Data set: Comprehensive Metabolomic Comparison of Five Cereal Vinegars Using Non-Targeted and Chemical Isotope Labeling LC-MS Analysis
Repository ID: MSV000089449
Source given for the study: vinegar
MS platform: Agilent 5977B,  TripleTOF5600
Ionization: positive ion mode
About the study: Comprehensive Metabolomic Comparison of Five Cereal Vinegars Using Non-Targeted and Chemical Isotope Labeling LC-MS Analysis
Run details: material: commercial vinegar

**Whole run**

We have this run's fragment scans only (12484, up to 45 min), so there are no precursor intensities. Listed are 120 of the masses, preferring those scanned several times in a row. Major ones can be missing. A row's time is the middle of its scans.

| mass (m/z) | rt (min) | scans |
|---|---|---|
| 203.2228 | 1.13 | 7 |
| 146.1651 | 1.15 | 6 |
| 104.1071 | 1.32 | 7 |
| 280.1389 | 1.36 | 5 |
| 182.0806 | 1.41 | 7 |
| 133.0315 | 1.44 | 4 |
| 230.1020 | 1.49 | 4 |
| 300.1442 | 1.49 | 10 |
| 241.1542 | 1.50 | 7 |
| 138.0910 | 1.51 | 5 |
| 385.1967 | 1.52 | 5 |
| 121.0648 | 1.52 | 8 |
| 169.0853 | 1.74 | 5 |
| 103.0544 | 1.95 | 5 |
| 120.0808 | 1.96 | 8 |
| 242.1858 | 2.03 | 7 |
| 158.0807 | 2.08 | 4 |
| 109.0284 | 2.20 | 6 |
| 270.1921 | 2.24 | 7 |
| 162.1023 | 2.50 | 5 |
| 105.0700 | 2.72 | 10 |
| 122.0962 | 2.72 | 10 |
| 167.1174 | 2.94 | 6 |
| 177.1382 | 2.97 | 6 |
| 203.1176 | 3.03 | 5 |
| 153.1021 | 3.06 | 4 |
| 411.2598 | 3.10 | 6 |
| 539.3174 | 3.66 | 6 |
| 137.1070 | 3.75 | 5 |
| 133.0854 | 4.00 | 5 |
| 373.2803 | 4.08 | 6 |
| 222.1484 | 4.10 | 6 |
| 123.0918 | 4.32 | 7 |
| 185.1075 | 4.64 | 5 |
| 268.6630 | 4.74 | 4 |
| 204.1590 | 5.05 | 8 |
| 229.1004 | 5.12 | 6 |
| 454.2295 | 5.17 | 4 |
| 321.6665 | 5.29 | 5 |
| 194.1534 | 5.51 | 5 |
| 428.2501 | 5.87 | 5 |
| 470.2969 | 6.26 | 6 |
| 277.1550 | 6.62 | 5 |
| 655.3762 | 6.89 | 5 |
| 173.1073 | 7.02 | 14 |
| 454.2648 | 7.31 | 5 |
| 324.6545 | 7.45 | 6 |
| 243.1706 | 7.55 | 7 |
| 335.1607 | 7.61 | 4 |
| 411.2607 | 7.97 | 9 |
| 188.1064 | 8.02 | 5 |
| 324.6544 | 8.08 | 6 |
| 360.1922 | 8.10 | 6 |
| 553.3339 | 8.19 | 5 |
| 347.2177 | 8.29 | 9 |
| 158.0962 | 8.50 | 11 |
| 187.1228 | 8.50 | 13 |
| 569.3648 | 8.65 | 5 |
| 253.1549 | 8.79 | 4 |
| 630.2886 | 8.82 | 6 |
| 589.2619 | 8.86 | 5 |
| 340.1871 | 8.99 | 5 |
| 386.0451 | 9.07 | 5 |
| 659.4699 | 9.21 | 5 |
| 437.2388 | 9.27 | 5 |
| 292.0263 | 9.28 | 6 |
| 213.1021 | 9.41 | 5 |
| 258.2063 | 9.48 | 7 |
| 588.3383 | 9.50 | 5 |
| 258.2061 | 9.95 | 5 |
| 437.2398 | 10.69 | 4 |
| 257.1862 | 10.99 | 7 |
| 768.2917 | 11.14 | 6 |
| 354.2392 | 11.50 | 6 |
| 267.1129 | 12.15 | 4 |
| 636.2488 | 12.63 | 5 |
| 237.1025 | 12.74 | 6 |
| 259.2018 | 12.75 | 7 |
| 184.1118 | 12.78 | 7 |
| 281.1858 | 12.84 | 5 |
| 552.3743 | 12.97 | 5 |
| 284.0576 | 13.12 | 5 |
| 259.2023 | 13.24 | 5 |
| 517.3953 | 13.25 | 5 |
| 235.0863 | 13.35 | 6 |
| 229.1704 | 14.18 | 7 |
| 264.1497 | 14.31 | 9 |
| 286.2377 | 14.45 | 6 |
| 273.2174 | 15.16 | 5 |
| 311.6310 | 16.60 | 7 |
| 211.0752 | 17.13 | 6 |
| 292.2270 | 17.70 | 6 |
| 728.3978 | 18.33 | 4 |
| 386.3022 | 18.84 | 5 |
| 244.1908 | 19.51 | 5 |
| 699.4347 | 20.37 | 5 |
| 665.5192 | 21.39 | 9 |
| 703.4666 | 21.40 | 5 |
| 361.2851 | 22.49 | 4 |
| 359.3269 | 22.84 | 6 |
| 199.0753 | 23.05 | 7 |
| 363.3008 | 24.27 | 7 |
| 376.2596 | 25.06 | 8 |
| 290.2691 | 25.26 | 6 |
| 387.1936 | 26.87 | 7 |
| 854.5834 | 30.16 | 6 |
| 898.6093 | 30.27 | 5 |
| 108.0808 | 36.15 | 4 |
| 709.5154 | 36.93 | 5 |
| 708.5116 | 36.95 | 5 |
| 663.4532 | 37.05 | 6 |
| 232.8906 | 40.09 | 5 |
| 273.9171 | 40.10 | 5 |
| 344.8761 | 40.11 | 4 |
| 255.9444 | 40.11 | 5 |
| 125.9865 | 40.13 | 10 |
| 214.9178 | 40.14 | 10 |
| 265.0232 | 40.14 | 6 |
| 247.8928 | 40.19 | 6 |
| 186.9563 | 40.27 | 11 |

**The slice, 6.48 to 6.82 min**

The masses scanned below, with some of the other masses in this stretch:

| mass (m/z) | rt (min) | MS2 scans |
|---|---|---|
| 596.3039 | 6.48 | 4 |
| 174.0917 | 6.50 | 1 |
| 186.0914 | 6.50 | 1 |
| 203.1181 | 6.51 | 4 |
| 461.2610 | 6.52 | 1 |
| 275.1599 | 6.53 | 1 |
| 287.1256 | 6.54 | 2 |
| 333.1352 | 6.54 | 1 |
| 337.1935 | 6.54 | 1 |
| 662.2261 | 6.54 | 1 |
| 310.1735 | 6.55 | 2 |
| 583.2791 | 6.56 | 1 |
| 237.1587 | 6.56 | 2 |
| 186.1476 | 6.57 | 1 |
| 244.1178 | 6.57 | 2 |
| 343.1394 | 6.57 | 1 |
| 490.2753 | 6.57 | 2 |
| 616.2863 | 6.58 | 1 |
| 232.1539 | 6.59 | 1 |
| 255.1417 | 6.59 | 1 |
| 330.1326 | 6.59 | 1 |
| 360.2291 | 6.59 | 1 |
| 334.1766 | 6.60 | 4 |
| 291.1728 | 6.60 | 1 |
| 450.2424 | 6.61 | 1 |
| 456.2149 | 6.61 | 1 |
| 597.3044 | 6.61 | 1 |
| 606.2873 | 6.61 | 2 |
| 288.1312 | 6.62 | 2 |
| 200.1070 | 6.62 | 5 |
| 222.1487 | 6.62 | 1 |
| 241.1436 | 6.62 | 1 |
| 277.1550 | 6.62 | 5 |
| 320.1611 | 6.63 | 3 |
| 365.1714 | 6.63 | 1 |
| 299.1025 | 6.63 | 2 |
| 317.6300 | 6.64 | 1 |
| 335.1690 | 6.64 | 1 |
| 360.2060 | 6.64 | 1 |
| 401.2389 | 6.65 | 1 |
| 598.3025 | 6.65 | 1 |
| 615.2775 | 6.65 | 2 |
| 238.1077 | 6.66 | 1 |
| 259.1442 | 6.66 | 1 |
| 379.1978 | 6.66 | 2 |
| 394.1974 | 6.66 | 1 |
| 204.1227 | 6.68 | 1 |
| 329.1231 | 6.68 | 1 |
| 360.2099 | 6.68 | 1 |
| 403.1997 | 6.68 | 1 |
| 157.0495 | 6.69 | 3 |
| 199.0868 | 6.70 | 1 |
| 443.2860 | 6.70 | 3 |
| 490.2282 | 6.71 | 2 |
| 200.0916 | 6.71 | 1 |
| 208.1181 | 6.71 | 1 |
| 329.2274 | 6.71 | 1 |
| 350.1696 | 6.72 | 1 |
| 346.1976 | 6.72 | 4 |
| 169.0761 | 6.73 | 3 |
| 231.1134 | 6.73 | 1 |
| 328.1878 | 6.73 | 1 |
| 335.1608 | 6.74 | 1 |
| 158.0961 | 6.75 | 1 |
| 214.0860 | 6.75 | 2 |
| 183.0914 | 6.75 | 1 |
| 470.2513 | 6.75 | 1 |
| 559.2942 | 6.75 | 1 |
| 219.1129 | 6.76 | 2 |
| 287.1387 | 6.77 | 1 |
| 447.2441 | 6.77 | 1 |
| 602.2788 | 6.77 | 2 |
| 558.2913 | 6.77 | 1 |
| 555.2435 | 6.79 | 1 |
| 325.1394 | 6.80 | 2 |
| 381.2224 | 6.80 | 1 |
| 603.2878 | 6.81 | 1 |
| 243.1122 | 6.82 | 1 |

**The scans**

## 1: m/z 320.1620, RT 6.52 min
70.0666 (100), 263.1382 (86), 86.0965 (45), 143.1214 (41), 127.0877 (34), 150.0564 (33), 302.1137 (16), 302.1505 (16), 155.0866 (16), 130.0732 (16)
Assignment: Ion formula probably C16H22N3O4+. This scan alone may not settle the call.
Assigned peaks:
86.0965: C5H12N+
127.0877: C6H11N2O+
155.0866: C12H11+
263.1382: C14H19N2O3+ (C2H3NO lost)
302.1505: C16H20N3O3+ (H2O lost)
Possible structures for C16H21N3O4 [M+H]+ (probability):
Gly-Pro-Phe, NCC(=O)N1CCCC1C(=O)NC(Cc1ccccc1)C(=O)O, p=34%
something else, p=66%

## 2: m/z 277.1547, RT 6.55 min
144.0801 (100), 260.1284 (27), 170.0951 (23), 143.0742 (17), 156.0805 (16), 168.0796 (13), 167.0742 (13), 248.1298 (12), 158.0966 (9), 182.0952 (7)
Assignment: C15H21N2O3+; most likely C15H20N2O3 as [M+H]+. No structure assigned.
Assigned peaks:
143.0742: C10H9N+•
144.0801: C10H10N+
156.0805: C11H10N+
158.0966: C11H12N+
167.0742: C12H9N+•
168.0796: C12H10N+
182.0952: C13H12N+
248.1298: C14H18NO3+ (CH3N lost)
260.1284: C15H18NO3+ (NH3 lost)

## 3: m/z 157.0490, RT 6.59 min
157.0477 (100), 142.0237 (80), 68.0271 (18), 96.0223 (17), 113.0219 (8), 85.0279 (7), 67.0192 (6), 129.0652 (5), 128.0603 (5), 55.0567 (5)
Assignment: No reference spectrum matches. No confident formula. Low-mass fragments fit 85.0279 C4H5O2+.

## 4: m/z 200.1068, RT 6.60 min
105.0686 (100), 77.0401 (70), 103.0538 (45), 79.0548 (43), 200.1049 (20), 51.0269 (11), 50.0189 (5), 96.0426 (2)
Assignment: Ion formula probably C13H14NO+. The call may need more than this one scan.

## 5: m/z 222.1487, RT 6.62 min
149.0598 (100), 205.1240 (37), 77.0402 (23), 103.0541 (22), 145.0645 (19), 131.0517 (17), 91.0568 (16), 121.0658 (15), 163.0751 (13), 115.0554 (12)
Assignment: The ion is C13H20NO2+.
Assigned peaks:
103.0541: C8H7+
115.0554: C9H7+
121.0658: C8H9O+
145.0645: C10H9O+
149.0598: C9H9O2+ (C4H11N lost)
163.0751: C10H11O2+ (C3H9N lost)

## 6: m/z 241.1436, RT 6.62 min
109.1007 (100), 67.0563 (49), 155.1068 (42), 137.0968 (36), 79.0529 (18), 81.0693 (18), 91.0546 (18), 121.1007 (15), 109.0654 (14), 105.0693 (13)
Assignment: C13H21O4+; most likely C13H20O4 as [M+H]+. No structure assigned.
Assigned peaks:
81.0693: C6H9+
91.0546: C7H7+
105.0693: C8H9+
109.0654: C7H9O+
109.1007: C8H13+
121.1007: C9H13+
137.0968: C9H13O+
155.1068: C9H15O2+ (C4H6O2 lost)

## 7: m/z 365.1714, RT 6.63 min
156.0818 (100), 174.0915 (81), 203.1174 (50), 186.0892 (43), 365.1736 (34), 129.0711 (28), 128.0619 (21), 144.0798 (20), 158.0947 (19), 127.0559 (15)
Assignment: C18H25N2O6+; most likely C18H24N2O6 as [M+H]+. No structure assigned.
Assigned peaks:
128.0619: C10H8+•
129.0711: C10H9+
144.0798: C10H10N+
156.0818: C11H10N+
174.0915: C11H12NO+
203.1174: C12H15N2O+
365.1736: C18H25N2O6+ (precursor)

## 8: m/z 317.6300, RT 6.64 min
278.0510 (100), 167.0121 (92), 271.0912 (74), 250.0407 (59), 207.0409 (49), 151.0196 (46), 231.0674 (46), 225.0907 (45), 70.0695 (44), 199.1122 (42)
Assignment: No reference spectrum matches. No confident formula.

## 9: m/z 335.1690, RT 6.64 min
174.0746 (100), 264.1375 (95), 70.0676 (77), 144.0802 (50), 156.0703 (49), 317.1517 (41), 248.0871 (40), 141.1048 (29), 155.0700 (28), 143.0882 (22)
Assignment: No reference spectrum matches. No confident formula.

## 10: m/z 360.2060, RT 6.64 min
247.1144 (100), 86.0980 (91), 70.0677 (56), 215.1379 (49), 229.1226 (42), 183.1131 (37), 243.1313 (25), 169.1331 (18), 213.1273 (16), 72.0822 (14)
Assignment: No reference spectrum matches. No confident formula.

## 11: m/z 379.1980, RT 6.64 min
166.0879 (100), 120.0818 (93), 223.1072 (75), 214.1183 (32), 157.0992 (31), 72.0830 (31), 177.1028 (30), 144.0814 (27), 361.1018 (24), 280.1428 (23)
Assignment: C18H27N4O5+; most likely C18H26N4O5 as [M+H]+. No structure assigned. Likely class: Polypeptides. This scan alone may not settle the call.
Assigned peaks:
120.0818: C8H10N+
144.0814: C10H10N+
177.1028: C10H13N2O+
214.1183: C9H16N3O3+
223.1072: C11H15N2O3+
280.1428: C17H18N3O+
Possible structures for C18H26N4O5 [M+H]+ (probability):
CC(C)C(N)C(=O)NCC(=O)NCC(=O)NC(Cc1ccccc1)C(=O)O (in silico), p=15%
something else, p=85%

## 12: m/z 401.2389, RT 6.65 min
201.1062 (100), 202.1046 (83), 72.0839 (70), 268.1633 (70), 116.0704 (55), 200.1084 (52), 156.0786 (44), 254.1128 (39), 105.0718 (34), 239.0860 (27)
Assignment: Ion formula probably C18H33N4O6+. Another ion of the same compound would help confirm this.
Assigned peaks:
116.0704: C5H10NO2+
200.1084: C13H14NO+
254.1128: C11H16N3O4+

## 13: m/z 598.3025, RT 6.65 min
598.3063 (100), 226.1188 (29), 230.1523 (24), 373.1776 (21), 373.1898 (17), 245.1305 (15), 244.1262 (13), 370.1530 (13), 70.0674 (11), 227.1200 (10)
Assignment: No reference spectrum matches. No confident formula.

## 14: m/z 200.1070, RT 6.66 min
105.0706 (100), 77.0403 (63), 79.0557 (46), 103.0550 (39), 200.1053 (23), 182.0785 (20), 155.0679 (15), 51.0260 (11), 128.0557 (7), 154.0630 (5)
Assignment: Ion formula probably C13H14NO+. The call may need more than this one scan.

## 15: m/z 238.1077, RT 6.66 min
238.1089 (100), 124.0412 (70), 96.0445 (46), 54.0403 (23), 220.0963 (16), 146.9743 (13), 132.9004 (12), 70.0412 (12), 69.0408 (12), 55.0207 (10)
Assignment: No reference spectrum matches. No confident formula. Mass differences fit H2O to 220.0963.

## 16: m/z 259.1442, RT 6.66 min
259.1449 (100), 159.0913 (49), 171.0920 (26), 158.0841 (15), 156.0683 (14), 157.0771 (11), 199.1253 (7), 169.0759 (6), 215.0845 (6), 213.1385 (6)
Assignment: C15H19N2O2+; most likely C15H18N2O2 as [M+H]+. No structure assigned.
Assigned peaks:
156.0683: C10H8N2+•
157.0771: C10H9N2+
158.0841: C10H10N2+•
159.0913: C10H11N2+
169.0759: C11H9N2+ (C4H10O2 lost)
171.0920: C11H11N2+ (C4H8O2 lost)
213.1385: C14H17N2+ (CH2O2 lost)
259.1449: C15H19N2O2+ (precursor)
Possible structures for C15H18N2O2 [M+H]+ (probability):
2-(2-cyclopropylbenzimidazol-1-yl)-3-methylbutanoic acid, CC(C)C(C(=O)O)n1c(C2CC2)nc2ccccc21, p=24%
something else, p=76%

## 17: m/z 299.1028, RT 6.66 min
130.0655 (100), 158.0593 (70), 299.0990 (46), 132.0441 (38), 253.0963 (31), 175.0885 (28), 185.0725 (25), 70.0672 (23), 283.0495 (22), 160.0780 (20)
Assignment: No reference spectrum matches. No confident formula. Mass differences fit CH2O2 to 253.0963. Low-mass fragments fit 130.0655 C9H8N+. Possible markers: 130.0655 (indole methylene).

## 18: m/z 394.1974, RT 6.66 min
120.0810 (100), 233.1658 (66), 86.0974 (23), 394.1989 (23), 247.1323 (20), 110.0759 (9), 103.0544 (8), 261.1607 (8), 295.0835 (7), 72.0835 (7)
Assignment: C19H28N3O6+; most likely C19H27N3O6 as [M+H]+. No structure assigned.
Assigned peaks:
86.0974: C5H12N+
103.0544: C8H7+
120.0810: C8H10N+
233.1658: C14H21N2O+
247.1323: C15H19O3+
261.1607: C15H21N2O2+
394.1989: C19H28N3O6+ (precursor)
Possible structures for C19H27N3O6 [M+H]+ (probability):
Ile-Phe-Asp, CCC(C)C(N)C(=O)NC(Cc1ccccc1)C(=O)NC(CC(=O)O)C(=O)O, p=51%
Leu-Phe-Asp, CC(C)CC(N)C(=O)NC(Cc1ccccc1)C(=O)NC(CC(=O)O)C(=O)O, p=9%
something else, p=40%

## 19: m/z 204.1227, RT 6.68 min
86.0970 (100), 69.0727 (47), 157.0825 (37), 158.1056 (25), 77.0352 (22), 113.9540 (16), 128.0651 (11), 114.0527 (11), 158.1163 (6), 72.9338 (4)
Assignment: The ion is C9H18NO4+. Much of the strong signal is not assigned to this ion.

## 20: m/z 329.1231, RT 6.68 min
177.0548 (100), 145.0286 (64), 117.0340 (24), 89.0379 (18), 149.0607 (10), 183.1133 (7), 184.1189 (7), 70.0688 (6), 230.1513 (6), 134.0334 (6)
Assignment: C15H21O8+; most likely C15H20O8 as [M+H]+. No structure assigned. Likely class: Cinnamic acids and derivatives.
Assigned peaks:
89.0379: C7H5+
117.0340: C8H5O+
145.0286: C9H5O2+
149.0607: C9H9O2+
177.0548: C10H9O3+
Possible structures for C15H20O8 [M+H]+ (probability):
COc1cc(C=CC(=O)OCC(O)C(O)C(O)CO)ccc1O (in silico), p=14%
something else, p=86%

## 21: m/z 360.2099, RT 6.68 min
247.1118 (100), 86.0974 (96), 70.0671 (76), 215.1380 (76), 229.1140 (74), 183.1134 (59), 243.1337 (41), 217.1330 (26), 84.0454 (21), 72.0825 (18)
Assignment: Ion formula probably C16H30N3O6+. This scan alone may not settle the call.
Assigned peaks:
84.0454: C4H6NO+
86.0974: C5H12N+
183.1134: C9H15N2O2+
215.1380: C10H19N2O3+
217.1330: C13H17N2O+
243.1337: C11H19N2O4+
Possible structures for C16H29N3O6 [M+H]+ (probability):
Ile-Glu-Val, CCC(C)C(N)C(=O)NC(CCC(=O)O)C(=O)NC(C(=O)O)C(C)C, p=23%
Leu-Glu-Val, CC(C)CC(N)C(=O)NC(CCC(=O)O)C(=O)NC(C(=O)O)C(C)C, p=5%
something else, p=72%

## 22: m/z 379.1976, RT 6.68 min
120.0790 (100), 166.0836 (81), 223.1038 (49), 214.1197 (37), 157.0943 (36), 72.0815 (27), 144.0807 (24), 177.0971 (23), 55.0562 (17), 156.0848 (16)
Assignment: C18H27N4O5+; most likely C18H26N4O5 as [M+H]+. No structure assigned. Likely class: Polypeptides. This scan alone may not settle the call.
Assigned peaks:
72.0815: C4H10N+
144.0807: C10H10N+
177.0971: C5H13N4O3+
214.1197: C9H16N3O3+
223.1038: C6H15N4O5+
Possible structures for C18H26N4O5 [M+H]+ (probability):
CC(C)C(N)C(=O)NCC(=O)NCC(=O)NC(Cc1ccccc1)C(=O)O (in silico), p=15%
something else, p=85%

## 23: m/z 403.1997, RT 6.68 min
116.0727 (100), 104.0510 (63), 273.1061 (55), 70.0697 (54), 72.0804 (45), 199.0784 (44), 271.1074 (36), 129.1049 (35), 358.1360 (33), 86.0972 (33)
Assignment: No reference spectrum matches. No confident formula. Low-mass fragments fit 86.0972 C5H12N+, 72.0804 C4H10N+. Possible markers: 86.0972 (leucine or isoleucine immonium).

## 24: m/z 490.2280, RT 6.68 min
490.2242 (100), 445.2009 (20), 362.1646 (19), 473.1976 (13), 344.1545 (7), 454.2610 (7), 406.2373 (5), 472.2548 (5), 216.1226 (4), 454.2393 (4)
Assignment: C21H33N5NaO7+; most likely C21H33N5O7 as [M+Na]+. No structure assigned. Likely class: Polypeptides. Another ion of the same compound would help confirm this.
Assigned peaks:
473.1976: C21H30N4NaO7+ (NH3 lost)
490.2242: C21H33N5NaO7+ (precursor)

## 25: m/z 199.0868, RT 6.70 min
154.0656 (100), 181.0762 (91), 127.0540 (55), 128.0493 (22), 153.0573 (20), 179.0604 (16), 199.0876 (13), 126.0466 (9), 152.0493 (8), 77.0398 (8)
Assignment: C12H11N2O+; most likely C12H10N2O as [M+H]+. No structure assigned.
Assigned peaks:
77.0398: C6H5+
127.0540: C10H7+ (C2H4N2O lost)
128.0493: C9H6N+ (C3H5NO lost)
152.0493: C11H6N+ (CH5NO lost)
153.0573: C11H7N+•
154.0656: C11H8N+ (CH3NO lost)
181.0762: C12H9N2+ (H2O lost)
199.0876: C12H11N2O+ (precursor)
Possible structures for C12H10N2O [M+H]+ (probability):
OCc1nccc2c1[nH]c1ccccc12, p=19%
9H-pyrido[3,4-b]indol-3-ylmethanol, OCc1cc2c(cn1)[nH]c1ccccc12, p=12%
something else, p=69%

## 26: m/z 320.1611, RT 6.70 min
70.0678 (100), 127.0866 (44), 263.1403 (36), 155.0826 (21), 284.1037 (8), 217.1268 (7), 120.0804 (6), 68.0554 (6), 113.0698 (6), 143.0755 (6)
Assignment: The ion is C16H22N3O4+. Likely class: Polypeptides.
Assigned peaks:
113.0698: C5H9N2O+
120.0804: C8H10N+
127.0866: C6H11N2O+
155.0826: C7H11N2O2+
263.1403: C14H19N2O3+ (C2H3NO lost)

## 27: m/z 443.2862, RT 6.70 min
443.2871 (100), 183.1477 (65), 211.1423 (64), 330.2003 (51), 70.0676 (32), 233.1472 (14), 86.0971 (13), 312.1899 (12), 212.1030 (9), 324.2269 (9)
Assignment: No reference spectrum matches. No confident formula. Low-mass fragments fit 86.0971 C5H12N+. Possible markers: 86.0971 (leucine or isoleucine immonium).

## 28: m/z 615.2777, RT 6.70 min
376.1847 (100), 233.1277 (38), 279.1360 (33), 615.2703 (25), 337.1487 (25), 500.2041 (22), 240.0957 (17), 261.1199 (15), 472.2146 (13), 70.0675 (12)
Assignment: C29H39N6O9+; most likely C29H38N6O9 as [M+H]+. No structure assigned. Likely class: Polypeptides.
Assigned peaks:
233.1277: C13H17N2O2+
261.1199: C9H17N4O5+
472.2146: C20H32N4O9+•
500.2041: C25H30N3O8+
615.2703: C29H39N6O9+ (precursor)

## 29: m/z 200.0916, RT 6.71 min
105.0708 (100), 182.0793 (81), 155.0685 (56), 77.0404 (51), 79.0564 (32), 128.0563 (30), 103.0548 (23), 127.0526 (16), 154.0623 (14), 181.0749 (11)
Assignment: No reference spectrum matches. No confident formula.

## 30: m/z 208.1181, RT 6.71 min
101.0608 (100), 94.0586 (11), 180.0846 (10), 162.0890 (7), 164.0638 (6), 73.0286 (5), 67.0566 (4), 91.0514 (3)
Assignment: Ion formula probably C8H18NO5+.
Assigned peaks:
73.0286: C3H5O2+
101.0608: C5H9O2+

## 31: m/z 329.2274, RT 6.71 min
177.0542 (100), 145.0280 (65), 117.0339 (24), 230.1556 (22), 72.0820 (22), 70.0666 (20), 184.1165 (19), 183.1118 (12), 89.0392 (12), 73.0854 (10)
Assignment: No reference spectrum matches. No confident formula. Low-mass fragments fit 89.0392 C7H5+, 72.0820 C4H10N+.

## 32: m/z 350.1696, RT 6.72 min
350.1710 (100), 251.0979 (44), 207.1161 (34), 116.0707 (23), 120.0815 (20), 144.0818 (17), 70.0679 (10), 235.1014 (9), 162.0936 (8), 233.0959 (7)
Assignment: Ion formula probably C15H25N3NaO5+. Another ion of the same compound would help confirm this.

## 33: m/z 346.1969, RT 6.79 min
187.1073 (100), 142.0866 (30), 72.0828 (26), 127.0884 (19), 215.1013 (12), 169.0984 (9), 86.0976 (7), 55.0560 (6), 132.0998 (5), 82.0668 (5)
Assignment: Tentatively Asp-Val-Leu, CC(C)CC(NC(=O)C(NC(=O)C(N)CC(=O)O)C(C)C)C(=O)O or a related isomer (C15H27N3O6, [M+H]+). Likely class: Polypeptides.
Assigned peaks:
86.0976: C5H12N+
142.0866: C7H12NO2+
169.0984: C8H13N2O2+
187.1073: C8H15N2O3+
215.1013: C9H15N2O4+
Possible structures for C15H27N3O6 [M+H]+ (probability):
Asp-Val-Leu, CC(C)CC(NC(=O)C(NC(=O)C(N)CC(=O)O)C(C)C)C(=O)O, p=9%
Asp-Val-Ile, CCC(C)C(NC(=O)C(NC(=O)C(N)CC(=O)O)C(C)C)C(=O)O, p=8%
something else, p=83%

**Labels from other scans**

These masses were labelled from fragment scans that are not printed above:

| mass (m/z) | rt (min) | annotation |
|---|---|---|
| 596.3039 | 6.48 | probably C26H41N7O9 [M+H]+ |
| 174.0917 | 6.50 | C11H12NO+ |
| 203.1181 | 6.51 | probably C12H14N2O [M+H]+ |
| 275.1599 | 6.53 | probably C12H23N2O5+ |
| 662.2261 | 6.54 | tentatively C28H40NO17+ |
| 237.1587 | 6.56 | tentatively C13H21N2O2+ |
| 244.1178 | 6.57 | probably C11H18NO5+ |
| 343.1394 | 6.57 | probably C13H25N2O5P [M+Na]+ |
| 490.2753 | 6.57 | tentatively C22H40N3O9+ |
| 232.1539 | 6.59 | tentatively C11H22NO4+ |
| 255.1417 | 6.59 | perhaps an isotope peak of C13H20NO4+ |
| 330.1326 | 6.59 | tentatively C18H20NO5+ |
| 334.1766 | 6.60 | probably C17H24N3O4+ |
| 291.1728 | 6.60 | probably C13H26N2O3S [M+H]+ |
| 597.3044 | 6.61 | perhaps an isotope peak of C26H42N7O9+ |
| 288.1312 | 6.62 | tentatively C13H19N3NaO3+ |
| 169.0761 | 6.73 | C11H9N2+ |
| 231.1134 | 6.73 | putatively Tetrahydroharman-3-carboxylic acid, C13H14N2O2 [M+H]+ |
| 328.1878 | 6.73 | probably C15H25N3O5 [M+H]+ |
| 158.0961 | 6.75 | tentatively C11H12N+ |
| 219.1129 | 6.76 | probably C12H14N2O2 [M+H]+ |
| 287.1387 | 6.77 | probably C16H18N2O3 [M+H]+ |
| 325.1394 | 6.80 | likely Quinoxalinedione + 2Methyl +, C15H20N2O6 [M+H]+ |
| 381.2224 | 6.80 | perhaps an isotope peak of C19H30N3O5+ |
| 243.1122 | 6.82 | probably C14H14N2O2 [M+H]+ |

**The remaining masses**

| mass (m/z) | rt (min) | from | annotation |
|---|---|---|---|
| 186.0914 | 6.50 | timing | probably [M+H-NH3]+ of the molecule that gives 203.1181 (C12H14N2O) |
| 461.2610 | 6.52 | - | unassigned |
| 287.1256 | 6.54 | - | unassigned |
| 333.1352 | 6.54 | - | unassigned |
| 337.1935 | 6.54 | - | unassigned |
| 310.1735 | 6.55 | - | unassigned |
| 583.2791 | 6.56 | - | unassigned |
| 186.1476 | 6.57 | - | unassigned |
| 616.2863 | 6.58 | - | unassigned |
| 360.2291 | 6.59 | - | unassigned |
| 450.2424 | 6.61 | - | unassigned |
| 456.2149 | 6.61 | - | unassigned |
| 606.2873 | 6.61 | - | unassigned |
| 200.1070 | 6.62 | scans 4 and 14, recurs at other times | tentatively C13H14NO+ (perhaps background, or a peak's tail) |
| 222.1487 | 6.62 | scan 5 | C13H20NO2+ |
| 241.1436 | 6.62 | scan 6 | probably C13H20O4 [M+H]+ |
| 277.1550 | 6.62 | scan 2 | probably C15H20N2O3 [M+H]+ |
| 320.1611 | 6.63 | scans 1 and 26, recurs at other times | tentatively C16H22N3O4+ (perhaps background, or a peak's tail) |
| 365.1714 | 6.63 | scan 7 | probably C18H24N2O6 [M+H]+ |
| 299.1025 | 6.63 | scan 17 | unassigned |
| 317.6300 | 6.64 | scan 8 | unassigned |
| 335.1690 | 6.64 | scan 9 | unassigned |
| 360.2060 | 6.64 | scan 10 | unassigned |
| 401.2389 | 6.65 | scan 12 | tentatively C18H33N4O6+ |
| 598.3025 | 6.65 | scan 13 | unassigned |
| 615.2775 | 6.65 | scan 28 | probably C29H38N6O9 [M+H]+ |
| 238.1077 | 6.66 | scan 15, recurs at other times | unassigned (perhaps background, or a peak's tail) |
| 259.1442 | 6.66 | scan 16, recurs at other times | probably C15H18N2O2 [M+H]+ (perhaps background, or a peak's tail) |
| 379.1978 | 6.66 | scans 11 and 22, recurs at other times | probably C18H26N4O5 [M+H]+ (perhaps background, or a peak's tail) |
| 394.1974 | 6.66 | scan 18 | probably C19H27N3O6 [M+H]+ |
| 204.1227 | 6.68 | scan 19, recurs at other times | probably C9H18NO4+ (the spectrum may be mixed) (perhaps background, or a peak's tail) |
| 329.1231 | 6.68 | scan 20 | probably C15H20O8 [M+H]+ |
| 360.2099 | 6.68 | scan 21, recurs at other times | tentatively C16H30N3O6+ (perhaps background, or a peak's tail) |
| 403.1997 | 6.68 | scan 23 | unassigned |
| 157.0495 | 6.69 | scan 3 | unassigned |
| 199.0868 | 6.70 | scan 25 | probably C12H10N2O [M+H]+ |
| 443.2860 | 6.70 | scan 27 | unassigned |
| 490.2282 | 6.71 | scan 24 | probably C21H33N5O7 [M+Na]+ |
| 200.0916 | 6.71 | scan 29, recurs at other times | unassigned (perhaps background, or a peak's tail) |
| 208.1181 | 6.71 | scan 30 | tentatively C8H18NO5+ |
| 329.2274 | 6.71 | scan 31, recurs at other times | unassigned (perhaps background, or a peak's tail) |
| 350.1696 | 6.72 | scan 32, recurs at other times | tentatively C15H25N3NaO5+ (perhaps background, or a peak's tail) |
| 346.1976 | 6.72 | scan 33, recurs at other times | tentatively Asp-Val-Leu or an isomer, C15H27N3O6 [M+H]+ (perhaps background, or a peak's tail) |
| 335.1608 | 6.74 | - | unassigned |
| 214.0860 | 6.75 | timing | probably [M+H-NH3]+ of the molecule that gives 231.1134 (putatively Tetrahydroharman-3-carboxylic acid) |
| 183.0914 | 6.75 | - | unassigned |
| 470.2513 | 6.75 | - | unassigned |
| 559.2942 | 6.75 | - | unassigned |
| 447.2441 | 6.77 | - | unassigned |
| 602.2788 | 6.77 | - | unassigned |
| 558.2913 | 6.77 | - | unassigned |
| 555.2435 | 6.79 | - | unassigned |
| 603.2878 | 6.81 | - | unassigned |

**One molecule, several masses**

- At 6.51 min, 2 masses probably come from one molecule, C12H14N2O: 203.1181 [M+H]+ and 186.0914 [M+H-NH3]+.
- At 6.73 min, 2 masses probably come from one molecule, putatively Tetrahydroharman-3-carboxylic acid (C13H14N2O2): 231.1134 [M+H]+ and 214.0860 [M+H-NH3]+.